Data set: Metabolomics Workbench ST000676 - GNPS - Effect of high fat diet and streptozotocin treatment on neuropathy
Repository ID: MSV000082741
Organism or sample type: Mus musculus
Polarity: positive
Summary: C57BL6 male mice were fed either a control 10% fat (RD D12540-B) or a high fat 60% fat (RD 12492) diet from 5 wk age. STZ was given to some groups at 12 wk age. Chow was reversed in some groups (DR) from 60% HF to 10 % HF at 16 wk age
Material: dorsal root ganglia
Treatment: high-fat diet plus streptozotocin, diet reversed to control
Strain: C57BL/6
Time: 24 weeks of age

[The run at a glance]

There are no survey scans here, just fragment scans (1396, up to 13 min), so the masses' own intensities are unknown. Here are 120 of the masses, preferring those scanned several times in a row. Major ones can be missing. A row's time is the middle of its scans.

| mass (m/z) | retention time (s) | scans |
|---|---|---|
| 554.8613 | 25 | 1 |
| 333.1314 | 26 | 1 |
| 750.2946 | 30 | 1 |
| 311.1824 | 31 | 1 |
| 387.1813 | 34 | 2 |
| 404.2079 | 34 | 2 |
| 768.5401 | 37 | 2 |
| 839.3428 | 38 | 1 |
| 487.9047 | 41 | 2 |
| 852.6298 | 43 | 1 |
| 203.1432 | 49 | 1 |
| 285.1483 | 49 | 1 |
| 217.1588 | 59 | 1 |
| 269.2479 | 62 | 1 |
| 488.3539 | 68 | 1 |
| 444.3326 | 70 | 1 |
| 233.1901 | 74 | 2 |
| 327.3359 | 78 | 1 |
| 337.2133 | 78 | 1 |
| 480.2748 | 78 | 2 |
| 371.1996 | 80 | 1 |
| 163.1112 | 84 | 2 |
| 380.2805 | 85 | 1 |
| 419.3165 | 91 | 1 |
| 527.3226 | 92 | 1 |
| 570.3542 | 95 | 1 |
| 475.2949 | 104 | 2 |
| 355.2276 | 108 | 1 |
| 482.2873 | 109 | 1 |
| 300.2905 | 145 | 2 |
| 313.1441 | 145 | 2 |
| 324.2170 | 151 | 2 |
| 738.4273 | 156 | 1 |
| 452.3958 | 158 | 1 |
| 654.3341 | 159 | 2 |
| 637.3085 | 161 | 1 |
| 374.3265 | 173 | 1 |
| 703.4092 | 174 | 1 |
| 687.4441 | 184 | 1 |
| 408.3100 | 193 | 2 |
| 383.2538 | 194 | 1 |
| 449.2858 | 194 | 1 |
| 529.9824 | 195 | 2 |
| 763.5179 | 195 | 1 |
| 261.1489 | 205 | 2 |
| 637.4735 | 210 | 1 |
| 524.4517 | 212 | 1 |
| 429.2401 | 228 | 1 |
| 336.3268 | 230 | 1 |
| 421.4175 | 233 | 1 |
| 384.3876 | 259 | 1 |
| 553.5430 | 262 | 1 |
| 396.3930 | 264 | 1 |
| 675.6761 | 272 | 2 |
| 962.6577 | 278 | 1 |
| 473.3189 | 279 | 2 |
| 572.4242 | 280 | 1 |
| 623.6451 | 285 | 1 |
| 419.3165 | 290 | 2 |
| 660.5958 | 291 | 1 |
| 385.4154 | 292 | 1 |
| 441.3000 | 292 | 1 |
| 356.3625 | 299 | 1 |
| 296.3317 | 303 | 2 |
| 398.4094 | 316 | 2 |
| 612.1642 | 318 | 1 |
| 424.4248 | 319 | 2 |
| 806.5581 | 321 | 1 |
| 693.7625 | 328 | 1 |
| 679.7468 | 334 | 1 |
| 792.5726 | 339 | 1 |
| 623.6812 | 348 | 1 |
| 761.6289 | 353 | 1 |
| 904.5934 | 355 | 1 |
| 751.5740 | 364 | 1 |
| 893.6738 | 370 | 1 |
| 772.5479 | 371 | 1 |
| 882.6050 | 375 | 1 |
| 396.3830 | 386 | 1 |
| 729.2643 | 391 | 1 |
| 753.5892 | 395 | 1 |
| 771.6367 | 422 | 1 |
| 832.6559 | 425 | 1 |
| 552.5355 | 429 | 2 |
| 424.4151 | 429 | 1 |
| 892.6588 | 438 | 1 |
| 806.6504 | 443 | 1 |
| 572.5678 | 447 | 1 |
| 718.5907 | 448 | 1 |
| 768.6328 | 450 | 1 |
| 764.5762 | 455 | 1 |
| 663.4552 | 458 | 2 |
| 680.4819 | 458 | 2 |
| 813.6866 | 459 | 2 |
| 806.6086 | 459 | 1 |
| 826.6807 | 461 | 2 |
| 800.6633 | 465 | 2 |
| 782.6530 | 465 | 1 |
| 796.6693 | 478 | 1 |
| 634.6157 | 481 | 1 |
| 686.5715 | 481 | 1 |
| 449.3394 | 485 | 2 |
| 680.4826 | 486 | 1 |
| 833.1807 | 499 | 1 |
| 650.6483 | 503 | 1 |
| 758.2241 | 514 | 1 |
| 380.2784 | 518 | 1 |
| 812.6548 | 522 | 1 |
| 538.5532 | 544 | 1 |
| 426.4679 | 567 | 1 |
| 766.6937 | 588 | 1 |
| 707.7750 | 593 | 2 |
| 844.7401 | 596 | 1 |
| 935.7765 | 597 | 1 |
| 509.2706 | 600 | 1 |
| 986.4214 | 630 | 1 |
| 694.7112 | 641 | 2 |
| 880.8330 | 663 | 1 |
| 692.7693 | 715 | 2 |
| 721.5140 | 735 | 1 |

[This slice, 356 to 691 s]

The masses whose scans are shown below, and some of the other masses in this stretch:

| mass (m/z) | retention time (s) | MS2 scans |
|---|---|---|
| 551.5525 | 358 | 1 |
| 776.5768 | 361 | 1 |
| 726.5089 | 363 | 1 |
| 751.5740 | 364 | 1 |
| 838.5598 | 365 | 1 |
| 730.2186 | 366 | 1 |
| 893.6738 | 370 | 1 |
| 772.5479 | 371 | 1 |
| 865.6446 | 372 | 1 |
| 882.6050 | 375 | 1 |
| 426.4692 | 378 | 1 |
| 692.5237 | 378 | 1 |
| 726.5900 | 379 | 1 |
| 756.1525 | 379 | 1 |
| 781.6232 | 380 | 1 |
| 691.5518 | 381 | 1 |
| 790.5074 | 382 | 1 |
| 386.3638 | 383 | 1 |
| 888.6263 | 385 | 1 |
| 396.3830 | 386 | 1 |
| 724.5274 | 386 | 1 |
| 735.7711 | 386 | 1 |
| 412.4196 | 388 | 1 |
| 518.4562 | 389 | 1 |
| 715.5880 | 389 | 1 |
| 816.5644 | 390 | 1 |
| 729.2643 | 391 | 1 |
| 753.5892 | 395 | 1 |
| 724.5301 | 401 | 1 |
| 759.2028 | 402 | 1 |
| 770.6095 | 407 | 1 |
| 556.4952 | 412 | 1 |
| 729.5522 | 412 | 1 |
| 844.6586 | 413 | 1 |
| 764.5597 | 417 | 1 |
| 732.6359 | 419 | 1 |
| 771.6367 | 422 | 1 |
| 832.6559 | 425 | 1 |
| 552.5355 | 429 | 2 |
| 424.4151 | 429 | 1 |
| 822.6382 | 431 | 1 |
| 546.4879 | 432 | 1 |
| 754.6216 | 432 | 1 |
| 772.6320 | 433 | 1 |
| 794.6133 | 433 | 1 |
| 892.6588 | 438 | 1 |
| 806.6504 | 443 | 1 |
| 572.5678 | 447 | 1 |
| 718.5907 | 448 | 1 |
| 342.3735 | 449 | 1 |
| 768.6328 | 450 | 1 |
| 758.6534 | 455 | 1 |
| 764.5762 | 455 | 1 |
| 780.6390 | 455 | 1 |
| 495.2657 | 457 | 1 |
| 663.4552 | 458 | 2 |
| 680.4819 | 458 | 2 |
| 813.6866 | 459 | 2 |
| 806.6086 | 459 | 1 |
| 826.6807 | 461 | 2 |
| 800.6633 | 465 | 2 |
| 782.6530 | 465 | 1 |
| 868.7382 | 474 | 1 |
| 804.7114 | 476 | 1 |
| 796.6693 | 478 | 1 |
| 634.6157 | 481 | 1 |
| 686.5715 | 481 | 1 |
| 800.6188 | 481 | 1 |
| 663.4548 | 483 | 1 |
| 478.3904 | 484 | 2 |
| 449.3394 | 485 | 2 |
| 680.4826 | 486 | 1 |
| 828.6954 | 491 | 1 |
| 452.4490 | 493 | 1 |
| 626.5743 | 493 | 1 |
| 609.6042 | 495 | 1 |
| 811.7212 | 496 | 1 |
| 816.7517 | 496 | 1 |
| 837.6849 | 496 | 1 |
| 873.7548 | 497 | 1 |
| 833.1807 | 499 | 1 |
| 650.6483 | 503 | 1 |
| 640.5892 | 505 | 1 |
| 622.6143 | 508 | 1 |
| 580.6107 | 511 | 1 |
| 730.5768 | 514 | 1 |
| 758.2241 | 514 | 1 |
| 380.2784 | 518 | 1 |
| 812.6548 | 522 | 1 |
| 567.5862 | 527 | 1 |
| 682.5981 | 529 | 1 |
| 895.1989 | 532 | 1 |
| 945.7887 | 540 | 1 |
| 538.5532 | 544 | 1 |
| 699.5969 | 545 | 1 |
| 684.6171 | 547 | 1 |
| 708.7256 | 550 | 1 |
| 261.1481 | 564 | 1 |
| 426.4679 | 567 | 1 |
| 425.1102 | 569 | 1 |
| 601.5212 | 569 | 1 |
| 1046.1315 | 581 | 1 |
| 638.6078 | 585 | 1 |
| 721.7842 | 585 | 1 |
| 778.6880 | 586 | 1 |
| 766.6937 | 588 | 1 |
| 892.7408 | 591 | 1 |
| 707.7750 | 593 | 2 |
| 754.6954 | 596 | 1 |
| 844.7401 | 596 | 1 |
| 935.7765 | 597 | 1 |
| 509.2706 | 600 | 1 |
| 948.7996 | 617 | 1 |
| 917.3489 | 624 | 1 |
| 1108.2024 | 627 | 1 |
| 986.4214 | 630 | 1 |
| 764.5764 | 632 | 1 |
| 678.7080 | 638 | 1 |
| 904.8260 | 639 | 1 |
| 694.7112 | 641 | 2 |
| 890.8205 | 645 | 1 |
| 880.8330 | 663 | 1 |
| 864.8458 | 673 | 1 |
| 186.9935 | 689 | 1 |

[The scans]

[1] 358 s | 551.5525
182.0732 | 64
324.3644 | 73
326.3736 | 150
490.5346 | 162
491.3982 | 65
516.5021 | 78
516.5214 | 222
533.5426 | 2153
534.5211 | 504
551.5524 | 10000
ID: Composition C35H71N2O2+; not identified further. (p = 1.00)

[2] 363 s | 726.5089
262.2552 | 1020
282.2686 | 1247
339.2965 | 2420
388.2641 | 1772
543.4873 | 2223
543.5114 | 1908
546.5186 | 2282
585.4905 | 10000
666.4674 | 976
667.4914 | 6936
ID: Peaks explained: 585.4905 C38H65O4+, 543.5114 C37H67O2+, 543.4873 C33H68O3P+. Lipid: PE 35:4 (C40H72NO8P, [M+H]+).

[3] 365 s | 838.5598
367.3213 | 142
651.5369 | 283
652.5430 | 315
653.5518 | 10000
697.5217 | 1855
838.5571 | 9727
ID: Lipid: PS 40:5 (C46H80NO10P, [M+H]+).

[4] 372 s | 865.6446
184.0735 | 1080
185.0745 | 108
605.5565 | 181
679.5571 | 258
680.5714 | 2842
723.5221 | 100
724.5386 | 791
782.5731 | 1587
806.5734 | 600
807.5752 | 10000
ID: Tentative composition C49H90N2O8P+.

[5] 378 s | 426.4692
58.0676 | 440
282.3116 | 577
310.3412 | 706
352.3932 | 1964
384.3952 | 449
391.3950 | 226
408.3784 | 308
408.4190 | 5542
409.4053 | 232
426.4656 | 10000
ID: Tentative composition C28H60NO+. The call may need more than this one scan.

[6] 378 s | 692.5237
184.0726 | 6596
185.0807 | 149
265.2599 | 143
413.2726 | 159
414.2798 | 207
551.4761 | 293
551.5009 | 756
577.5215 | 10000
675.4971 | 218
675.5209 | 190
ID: Composition C37H75NO8P+; not identified further. (p = 0.98)

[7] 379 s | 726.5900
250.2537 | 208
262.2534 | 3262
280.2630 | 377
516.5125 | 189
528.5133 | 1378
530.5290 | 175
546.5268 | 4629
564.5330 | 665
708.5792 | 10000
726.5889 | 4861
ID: Mass differences fit H2O to 708.5792, C6H12O6 to 546.5268. A weak lead: HexCer 36:2;O2, C42H79NO8, [M+H]+. (p = 0.63)

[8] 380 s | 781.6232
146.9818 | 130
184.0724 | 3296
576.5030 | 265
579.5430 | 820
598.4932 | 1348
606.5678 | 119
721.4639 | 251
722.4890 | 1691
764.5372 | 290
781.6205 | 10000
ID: Lipid SM 40:4;O2 (C45H85N2O6P, [M+H]+); chains and positions are not fixed. (p = 0.93)

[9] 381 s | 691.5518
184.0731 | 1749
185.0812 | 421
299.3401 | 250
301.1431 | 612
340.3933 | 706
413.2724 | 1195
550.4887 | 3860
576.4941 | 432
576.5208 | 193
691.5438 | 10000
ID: Tentative composition C38H77NO7P+. The selected precursor is its M+1 isotope peak. (p = 0.53)

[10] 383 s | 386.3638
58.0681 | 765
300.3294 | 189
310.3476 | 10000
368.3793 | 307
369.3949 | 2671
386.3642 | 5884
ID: Composition C23H48NO3+; not identified further. (p = 0.98)

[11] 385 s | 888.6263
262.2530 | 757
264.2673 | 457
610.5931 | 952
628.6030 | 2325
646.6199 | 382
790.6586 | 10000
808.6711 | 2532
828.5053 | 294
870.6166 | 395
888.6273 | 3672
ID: A weak lead: SHexCer 42:3;O2, C48H89NO11S, [M+H]+. (p = 0.99)

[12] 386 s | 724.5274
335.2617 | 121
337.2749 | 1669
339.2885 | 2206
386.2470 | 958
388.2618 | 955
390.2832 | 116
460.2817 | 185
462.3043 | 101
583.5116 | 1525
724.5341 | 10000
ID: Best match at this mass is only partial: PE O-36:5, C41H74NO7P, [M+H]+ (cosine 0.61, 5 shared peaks).

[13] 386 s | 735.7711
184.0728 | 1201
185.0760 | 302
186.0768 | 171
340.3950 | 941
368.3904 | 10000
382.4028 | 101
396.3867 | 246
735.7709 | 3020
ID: The ion at 368.3904 would be the monomer if this is a proton-bound dimer. Candidate ion formulas, none certain: C48H99N2O2+ 0.30.

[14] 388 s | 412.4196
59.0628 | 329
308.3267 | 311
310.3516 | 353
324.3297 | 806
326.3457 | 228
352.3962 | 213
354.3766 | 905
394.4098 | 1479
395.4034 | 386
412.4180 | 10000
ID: Mass differences fit C2H4O2 to 352.3962.

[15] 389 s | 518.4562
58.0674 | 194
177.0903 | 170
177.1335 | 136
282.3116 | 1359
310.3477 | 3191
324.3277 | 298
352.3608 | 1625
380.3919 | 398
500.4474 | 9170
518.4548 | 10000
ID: Level 4: C33H59NO3 | [M+H]+.

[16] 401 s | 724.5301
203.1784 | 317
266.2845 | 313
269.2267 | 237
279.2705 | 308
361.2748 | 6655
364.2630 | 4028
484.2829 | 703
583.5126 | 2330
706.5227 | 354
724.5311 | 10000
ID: A weak lead: PE O-36:5, C41H74NO7P, [M+H]+. (p = 0.59)

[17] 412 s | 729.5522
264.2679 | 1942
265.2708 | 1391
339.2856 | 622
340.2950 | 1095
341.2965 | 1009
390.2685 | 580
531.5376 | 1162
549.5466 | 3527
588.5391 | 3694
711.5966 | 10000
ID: Tentative composition C40H78N2O7P+. This ion alone may not settle the call. (p = 0.54)

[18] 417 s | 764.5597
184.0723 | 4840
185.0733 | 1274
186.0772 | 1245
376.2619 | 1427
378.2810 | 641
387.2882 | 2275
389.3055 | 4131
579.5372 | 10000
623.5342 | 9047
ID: Tentative composition C44H79NO7P+. (p = 0.88) Class: Glycerophospholipids. This scan alone may not settle the call.

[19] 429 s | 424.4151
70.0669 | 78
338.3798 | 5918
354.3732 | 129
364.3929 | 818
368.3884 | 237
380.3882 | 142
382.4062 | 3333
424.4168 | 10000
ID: Mass differences fit C2H4O2 to 364.3929. Tentative composition C27H54NO2+. (p = 0.76)

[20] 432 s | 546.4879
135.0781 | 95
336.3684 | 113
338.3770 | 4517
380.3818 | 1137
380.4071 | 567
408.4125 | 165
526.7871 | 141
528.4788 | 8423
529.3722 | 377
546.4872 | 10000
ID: Candidate ion formulas, none certain: C35H64NO3+ 0.95. The first would be C35H63NO3 as [M+H]+.

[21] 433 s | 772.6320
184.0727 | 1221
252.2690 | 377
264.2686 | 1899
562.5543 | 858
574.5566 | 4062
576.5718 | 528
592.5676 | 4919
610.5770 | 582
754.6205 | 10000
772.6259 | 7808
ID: Fragment formulas: 754.6205 C44H84NO8+, 592.5676 C38H74NO3+, 574.5566 C38H72NO2+, 264.2686 C18H34N+. Lipid HexCer 38:1;O3 (C44H85NO9, [M+H]+); chains and positions are not fixed. (p = 0.98)

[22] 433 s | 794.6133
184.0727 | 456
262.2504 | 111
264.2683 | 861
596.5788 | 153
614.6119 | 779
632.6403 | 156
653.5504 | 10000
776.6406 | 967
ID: Comes out with scan 21, and together they fit one molecule, C44H85NO9, as [M+H]+ there and [M+Na]+ here. Without that clue: Tentative composition C46H85NO7P+. This scan alone may not settle the call. (p = 0.67)

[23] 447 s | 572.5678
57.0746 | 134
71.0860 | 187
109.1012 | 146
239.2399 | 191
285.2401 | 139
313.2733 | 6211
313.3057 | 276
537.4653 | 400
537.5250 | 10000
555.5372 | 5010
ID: Mass differences fit NH3 to 555.5372. Tentative composition C35H74NO4+.

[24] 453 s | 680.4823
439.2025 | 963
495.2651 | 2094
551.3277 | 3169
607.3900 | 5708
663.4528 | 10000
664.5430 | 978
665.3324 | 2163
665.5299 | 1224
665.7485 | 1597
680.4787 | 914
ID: Mass differences fit NH3 to 663.4528. [M+NH4]+ of C42H63O4P; best candidate, uncertain: Tris(2,4-di-tert-butylphenyl)phosphate, CC(C)(C)c1ccc(OP(=O)(Oc2ccc(C(C)(C)C)cc2C(C)(C)C)Oc2ccc(C(C)(C)C)cc2C(C)(C)C)c(C(C)(C)C)c1. (p = 0.59). Class: Organic phosphoric acids and derivatives.
Candidates for C42H63O4P [M+NH4]+, with the chance of each: Tris(2,4-di-tert-butylphenyl)phosphate, CC(C)(C)c1ccc(OP(=O)(Oc2ccc(C(C)(C)C)cc2C(C)(C)C)Oc2ccc(C(C)(C)C)cc2C(C)(C)C)c(C(C)(C)C)c1 0.59; tris(3,5-ditert-butylphenyl) phosphate, CC(C)(C)c1cc(OP(=O)(Oc2cc(C(C)(C)C)cc(C(C)(C)C)c2)Oc2cc(C(C)(C)C)cc(C(C)(C)C)c2)cc(C(C)(C)C)c1 0.04; none of these 0.37

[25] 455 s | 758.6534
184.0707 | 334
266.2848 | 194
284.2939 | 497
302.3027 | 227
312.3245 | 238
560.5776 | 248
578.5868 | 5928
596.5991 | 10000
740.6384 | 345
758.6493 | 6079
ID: Mass differences fit C6H10O5 to 596.5991, C6H12O6 to 578.5868. Probably HexCer 38:0;O2, C44H87NO8, as [M+H]+. (p = 0.85)

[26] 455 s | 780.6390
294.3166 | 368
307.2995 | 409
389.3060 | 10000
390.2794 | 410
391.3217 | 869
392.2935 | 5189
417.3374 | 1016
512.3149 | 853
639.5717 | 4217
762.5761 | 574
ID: Elutes with scan 25, and the two masses fit one molecule, C44H87NO8, as [M+H]+ there and [M+Na]+ here. A weak lead: HexCer 38:0;O2, C44H87NO8, [M+Na]+. This ion alone may not settle the call. (p = 0.70)

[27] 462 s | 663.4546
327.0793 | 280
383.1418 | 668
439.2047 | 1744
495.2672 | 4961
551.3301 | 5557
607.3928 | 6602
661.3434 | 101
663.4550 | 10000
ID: Appears at about the same time as scan 24, and the two masses fit one molecule, C42H63O4P, as [M+NH4]+ there and [M+H]+ here. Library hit: Tris(2,4-di-tert-butylphenyl)phosphate; C42H63O4P; [M+H]+; O=P(Oc1ccc(C(C)(C)C)cc1C(C)(C)C)(Oc1ccc(C(C)(C)C)cc1C(C)(C)C)Oc1ccc(C(C)(C)C)cc1C(C)(C)C. Belongs to Organic acids and derivatives > Organic phosphoric acids and derivatives.

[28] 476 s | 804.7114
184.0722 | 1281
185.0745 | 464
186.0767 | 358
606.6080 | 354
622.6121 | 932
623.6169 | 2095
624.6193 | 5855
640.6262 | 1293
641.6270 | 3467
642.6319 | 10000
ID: A weak lead: HexCer 40:0;O2, C46H91NO8, [M+NH4]+. The selected precursor is its M+1 isotope peak. (p = 0.59)

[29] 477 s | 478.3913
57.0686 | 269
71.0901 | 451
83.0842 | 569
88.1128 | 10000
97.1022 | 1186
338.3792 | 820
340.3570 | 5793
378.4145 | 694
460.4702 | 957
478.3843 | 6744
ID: Tentative composition C29H52NO4+. This scan alone may not settle the call. (p = 0.68)

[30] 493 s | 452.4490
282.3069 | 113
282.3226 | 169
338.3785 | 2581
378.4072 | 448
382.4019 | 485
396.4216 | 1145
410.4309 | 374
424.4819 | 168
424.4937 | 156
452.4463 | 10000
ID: Candidate ion formulas, none certain: C29H58NO2+ 0.71.

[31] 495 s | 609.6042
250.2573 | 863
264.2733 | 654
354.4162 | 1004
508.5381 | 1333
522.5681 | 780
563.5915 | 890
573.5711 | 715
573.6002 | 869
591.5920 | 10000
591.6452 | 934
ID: Mass differences fit H2O to 591.5920. Candidate ion formulas, none certain: C37H77N4O2+ 0.09.

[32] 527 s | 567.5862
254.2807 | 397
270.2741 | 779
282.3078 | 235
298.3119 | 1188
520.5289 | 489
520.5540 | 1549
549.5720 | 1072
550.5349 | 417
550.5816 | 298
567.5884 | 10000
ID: Mass differences fit H2O to 549.5720. Candidate ion formulas, none certain: C36H75N2O2+ 0.75. The first would be C36H74N2O2 as [M+H]+.

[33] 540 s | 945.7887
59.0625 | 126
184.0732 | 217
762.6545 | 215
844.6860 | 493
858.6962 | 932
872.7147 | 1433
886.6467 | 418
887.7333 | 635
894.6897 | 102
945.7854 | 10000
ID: Tentative composition C57H105N2O8+. This ion alone may not settle the call. (p = 0.72)

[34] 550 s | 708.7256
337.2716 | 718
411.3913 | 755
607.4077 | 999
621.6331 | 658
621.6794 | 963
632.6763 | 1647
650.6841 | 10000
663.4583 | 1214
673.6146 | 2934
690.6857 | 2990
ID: Candidate ion formulas, none certain: C46H94NO3+ 0.31.

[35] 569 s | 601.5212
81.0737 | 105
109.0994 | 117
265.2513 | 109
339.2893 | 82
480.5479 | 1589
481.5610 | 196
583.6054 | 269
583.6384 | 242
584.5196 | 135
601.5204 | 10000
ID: Reads as inorganic or metal-containing ion. (p = 0.80)

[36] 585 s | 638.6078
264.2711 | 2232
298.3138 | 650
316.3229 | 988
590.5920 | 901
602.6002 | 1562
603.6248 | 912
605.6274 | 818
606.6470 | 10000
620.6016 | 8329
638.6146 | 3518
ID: Reads as inorganic or metal-containing ion. (p = 0.80)

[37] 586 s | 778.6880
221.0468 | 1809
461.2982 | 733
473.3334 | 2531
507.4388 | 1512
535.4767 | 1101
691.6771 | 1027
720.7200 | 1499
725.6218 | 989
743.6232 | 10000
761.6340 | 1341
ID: Tentative composition C48H92NO6+. This scan alone may not settle the call.

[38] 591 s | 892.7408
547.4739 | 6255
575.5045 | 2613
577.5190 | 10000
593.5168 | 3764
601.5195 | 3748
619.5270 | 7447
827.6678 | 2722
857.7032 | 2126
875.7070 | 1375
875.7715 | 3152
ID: Mass differences fit H2O + NH3 to 857.7032. Composition C57H98NO6+; not identified further. (p = 0.93) Class: Glycerolipids. This scan alone may not settle the call.

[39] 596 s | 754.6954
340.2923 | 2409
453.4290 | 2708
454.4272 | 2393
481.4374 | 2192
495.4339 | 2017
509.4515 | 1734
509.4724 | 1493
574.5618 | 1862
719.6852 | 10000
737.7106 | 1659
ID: Composition C46H92NO6+; not identified further. This scan alone may not settle the call.

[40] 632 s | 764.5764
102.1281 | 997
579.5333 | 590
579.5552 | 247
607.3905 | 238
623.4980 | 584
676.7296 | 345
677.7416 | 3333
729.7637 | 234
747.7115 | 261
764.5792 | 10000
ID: Small ions: 102.1281 C6H16N+.

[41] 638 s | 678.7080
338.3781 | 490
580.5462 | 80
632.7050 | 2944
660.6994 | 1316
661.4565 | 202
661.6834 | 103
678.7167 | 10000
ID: Reads as inorganic or metal-containing ion. (p = 0.80)

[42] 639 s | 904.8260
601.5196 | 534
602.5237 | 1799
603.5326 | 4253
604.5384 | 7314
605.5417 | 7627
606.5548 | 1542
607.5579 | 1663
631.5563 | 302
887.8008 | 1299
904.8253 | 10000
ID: Composition C57H108NO6+; not identified further. (p = 0.92) Class: Glycerolipids. The selected precursor is its M+2 isotope peak.

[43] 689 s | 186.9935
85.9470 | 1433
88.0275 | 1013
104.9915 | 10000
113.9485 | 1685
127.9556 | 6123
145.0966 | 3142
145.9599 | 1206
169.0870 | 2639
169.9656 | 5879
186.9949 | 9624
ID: Mass differences fit NH3 to 169.9656.

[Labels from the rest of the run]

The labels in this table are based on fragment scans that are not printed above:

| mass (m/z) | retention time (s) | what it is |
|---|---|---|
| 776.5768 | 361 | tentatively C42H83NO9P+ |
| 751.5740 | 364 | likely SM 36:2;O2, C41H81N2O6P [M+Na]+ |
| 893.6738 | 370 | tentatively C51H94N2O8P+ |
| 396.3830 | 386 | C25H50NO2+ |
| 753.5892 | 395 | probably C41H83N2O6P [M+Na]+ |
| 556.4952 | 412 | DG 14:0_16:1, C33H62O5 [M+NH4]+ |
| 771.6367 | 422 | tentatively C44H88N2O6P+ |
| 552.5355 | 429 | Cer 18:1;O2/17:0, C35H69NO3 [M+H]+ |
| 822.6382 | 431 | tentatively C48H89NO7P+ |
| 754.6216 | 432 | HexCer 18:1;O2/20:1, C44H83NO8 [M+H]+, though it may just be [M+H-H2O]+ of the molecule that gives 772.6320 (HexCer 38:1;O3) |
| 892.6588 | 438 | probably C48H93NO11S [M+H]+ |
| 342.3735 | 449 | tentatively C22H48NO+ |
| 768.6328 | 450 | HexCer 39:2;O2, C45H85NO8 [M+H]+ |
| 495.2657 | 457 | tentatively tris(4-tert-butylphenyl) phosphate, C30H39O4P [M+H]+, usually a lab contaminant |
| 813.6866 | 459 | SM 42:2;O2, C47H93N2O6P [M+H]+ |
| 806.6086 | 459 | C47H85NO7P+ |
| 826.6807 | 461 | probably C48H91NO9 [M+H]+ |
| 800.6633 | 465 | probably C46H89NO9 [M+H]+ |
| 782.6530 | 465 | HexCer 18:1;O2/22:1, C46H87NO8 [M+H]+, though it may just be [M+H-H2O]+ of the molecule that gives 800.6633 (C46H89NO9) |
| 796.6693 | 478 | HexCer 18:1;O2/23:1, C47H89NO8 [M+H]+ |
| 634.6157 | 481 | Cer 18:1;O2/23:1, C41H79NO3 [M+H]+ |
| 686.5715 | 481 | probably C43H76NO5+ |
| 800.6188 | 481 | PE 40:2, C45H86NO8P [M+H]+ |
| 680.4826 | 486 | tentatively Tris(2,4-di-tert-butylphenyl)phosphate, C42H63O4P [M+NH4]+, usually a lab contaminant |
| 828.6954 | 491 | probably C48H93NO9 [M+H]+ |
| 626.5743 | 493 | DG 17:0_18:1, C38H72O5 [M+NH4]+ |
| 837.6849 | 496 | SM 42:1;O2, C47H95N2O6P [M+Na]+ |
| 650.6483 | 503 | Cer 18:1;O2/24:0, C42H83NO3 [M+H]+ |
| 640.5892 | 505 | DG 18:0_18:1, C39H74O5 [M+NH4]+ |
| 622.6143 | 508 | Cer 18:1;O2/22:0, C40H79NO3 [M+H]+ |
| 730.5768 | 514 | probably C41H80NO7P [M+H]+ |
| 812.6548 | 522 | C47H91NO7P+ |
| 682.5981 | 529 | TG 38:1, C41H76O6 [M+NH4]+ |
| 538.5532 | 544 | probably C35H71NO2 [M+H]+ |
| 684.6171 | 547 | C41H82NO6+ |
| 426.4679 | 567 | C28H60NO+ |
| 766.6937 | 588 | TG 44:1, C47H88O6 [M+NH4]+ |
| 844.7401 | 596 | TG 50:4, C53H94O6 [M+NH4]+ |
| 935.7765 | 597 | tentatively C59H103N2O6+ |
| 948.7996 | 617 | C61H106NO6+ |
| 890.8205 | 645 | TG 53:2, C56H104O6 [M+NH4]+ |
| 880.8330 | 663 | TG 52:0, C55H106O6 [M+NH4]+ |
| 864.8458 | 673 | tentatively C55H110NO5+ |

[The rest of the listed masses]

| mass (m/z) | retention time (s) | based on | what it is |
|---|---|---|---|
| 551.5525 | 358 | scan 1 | C35H71N2O2+ |
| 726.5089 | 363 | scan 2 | PE 35:4, C40H72NO8P [M+H]+ |
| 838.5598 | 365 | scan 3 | PS 40:5, C46H80NO10P [M+H]+ |
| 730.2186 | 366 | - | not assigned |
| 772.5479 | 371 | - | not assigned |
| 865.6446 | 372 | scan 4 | tentatively C49H90N2O8P+ |
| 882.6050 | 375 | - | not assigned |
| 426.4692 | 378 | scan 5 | tentatively C28H60NO+ |
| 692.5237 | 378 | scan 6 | C37H75NO8P+ |
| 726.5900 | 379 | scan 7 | tentatively HexCer 36:2;O2, C42H79NO8 [M+H]+ |
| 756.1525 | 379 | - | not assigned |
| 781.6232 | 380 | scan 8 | SM 40:4;O2, C45H85N2O6P [M+H]+ |
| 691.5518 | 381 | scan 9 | perhaps an isotope peak of C38H77NO7P+ |
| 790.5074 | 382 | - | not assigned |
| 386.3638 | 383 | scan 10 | C23H48NO3+ |
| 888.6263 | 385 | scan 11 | tentatively SHexCer 42:3;O2, C48H89NO11S [M+H]+ |
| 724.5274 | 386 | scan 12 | not assigned |
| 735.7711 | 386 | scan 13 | not assigned |
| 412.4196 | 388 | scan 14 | not assigned |
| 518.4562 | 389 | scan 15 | probably C33H59NO3 [M+H]+ |
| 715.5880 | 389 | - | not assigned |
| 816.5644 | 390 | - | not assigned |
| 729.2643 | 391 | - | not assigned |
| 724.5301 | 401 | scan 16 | tentatively PE O-36:5, C41H74NO7P [M+H]+ |
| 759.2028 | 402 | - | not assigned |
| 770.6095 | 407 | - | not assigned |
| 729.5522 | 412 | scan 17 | tentatively C40H78N2O7P+ |
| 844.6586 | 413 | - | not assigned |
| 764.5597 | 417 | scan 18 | tentatively C44H79NO7P+ |
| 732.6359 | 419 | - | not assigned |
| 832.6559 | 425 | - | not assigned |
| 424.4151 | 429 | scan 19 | tentatively C27H54NO2+ |
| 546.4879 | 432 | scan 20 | not assigned |
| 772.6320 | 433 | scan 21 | HexCer 38:1;O3, C44H85NO9 [M+H]+ |
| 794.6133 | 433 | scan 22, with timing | tentatively C46H85NO7P+, though it may just be [M+Na]+ of the molecule that gives 772.6320 (HexCer 38:1;O3) |
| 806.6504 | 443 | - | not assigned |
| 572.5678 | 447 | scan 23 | tentatively C35H74NO4+ |
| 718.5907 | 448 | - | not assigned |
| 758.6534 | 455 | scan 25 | likely HexCer 38:0;O2, C44H87NO8 [M+H]+ |
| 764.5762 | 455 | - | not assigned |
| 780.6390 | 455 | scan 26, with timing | probably [M+Na]+ of the molecule that gives 758.6534 (likely HexCer 38:0;O2) |
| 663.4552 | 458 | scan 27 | putatively Tris(2,4-di-tert-butylphenyl)phosphate, C42H63O4P [M+H]+, usually a lab contaminant |
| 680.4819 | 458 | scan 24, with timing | probably [M+NH4]+ of the molecule that gives 663.4552 (putatively Tris(2,4-di-tert-butylphenyl)phosphate), usually a lab contaminant |
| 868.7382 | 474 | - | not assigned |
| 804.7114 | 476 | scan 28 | perhaps an isotope peak of C46H95N2O8+ |
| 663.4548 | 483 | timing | probably [M+H]+ of the molecule that gives 680.4826 (tentatively Tris(2,4-di-tert-butylphenyl)phosphate), usually a lab contaminant |
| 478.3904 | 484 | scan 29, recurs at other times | tentatively C29H52NO4+ (perhaps background, or a peak's tail) |
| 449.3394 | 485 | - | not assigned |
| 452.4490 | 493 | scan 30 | not assigned |
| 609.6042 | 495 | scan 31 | not assigned |
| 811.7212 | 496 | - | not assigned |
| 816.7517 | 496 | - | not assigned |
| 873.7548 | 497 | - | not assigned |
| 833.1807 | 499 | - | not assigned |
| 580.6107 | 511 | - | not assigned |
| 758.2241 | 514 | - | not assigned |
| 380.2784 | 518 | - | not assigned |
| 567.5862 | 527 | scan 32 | not assigned |
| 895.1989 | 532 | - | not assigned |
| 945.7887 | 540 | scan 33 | tentatively C57H105N2O8+ |
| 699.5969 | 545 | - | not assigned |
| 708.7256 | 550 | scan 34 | not assigned |
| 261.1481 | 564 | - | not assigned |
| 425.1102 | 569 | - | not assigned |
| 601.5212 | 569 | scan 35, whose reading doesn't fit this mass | not assigned |
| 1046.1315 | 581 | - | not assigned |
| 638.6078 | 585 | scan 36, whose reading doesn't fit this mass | not assigned |
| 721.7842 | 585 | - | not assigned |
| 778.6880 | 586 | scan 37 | tentatively C48H92NO6+ |
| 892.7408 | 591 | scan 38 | probably C57H98NO6+ |
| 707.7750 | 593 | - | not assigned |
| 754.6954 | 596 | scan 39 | probably C46H92NO6+ |
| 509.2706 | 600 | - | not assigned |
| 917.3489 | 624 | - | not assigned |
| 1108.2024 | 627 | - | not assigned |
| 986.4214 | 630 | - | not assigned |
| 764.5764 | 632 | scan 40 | not assigned |
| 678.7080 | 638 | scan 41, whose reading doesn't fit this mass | not assigned |
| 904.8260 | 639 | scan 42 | perhaps an isotope peak of C57H108NO6+ |
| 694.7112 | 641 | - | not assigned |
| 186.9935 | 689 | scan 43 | not assigned |

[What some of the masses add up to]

- At 455 s, 2 masses probably come from one molecule, likely HexCer 38:0;O2 (C44H87NO8): 758.6534 [M+H]+ and 780.6390 [M+Na]+.
- At 458 s, 2 masses probably come from one molecule, putatively Tris(2,4-di-tert-butylphenyl)phosphate (C42H63O4P), usually a lab contaminant: 663.4552 [M+H]+ and 680.4819 [M+NH4]+.
- At 486 s, 2 masses probably come from one molecule, tentatively Tris(2,4-di-tert-butylphenyl)phosphate (C42H63O4P), usually a lab contaminant: 680.4826 [M+NH4]+ and 663.4548 [M+H]+.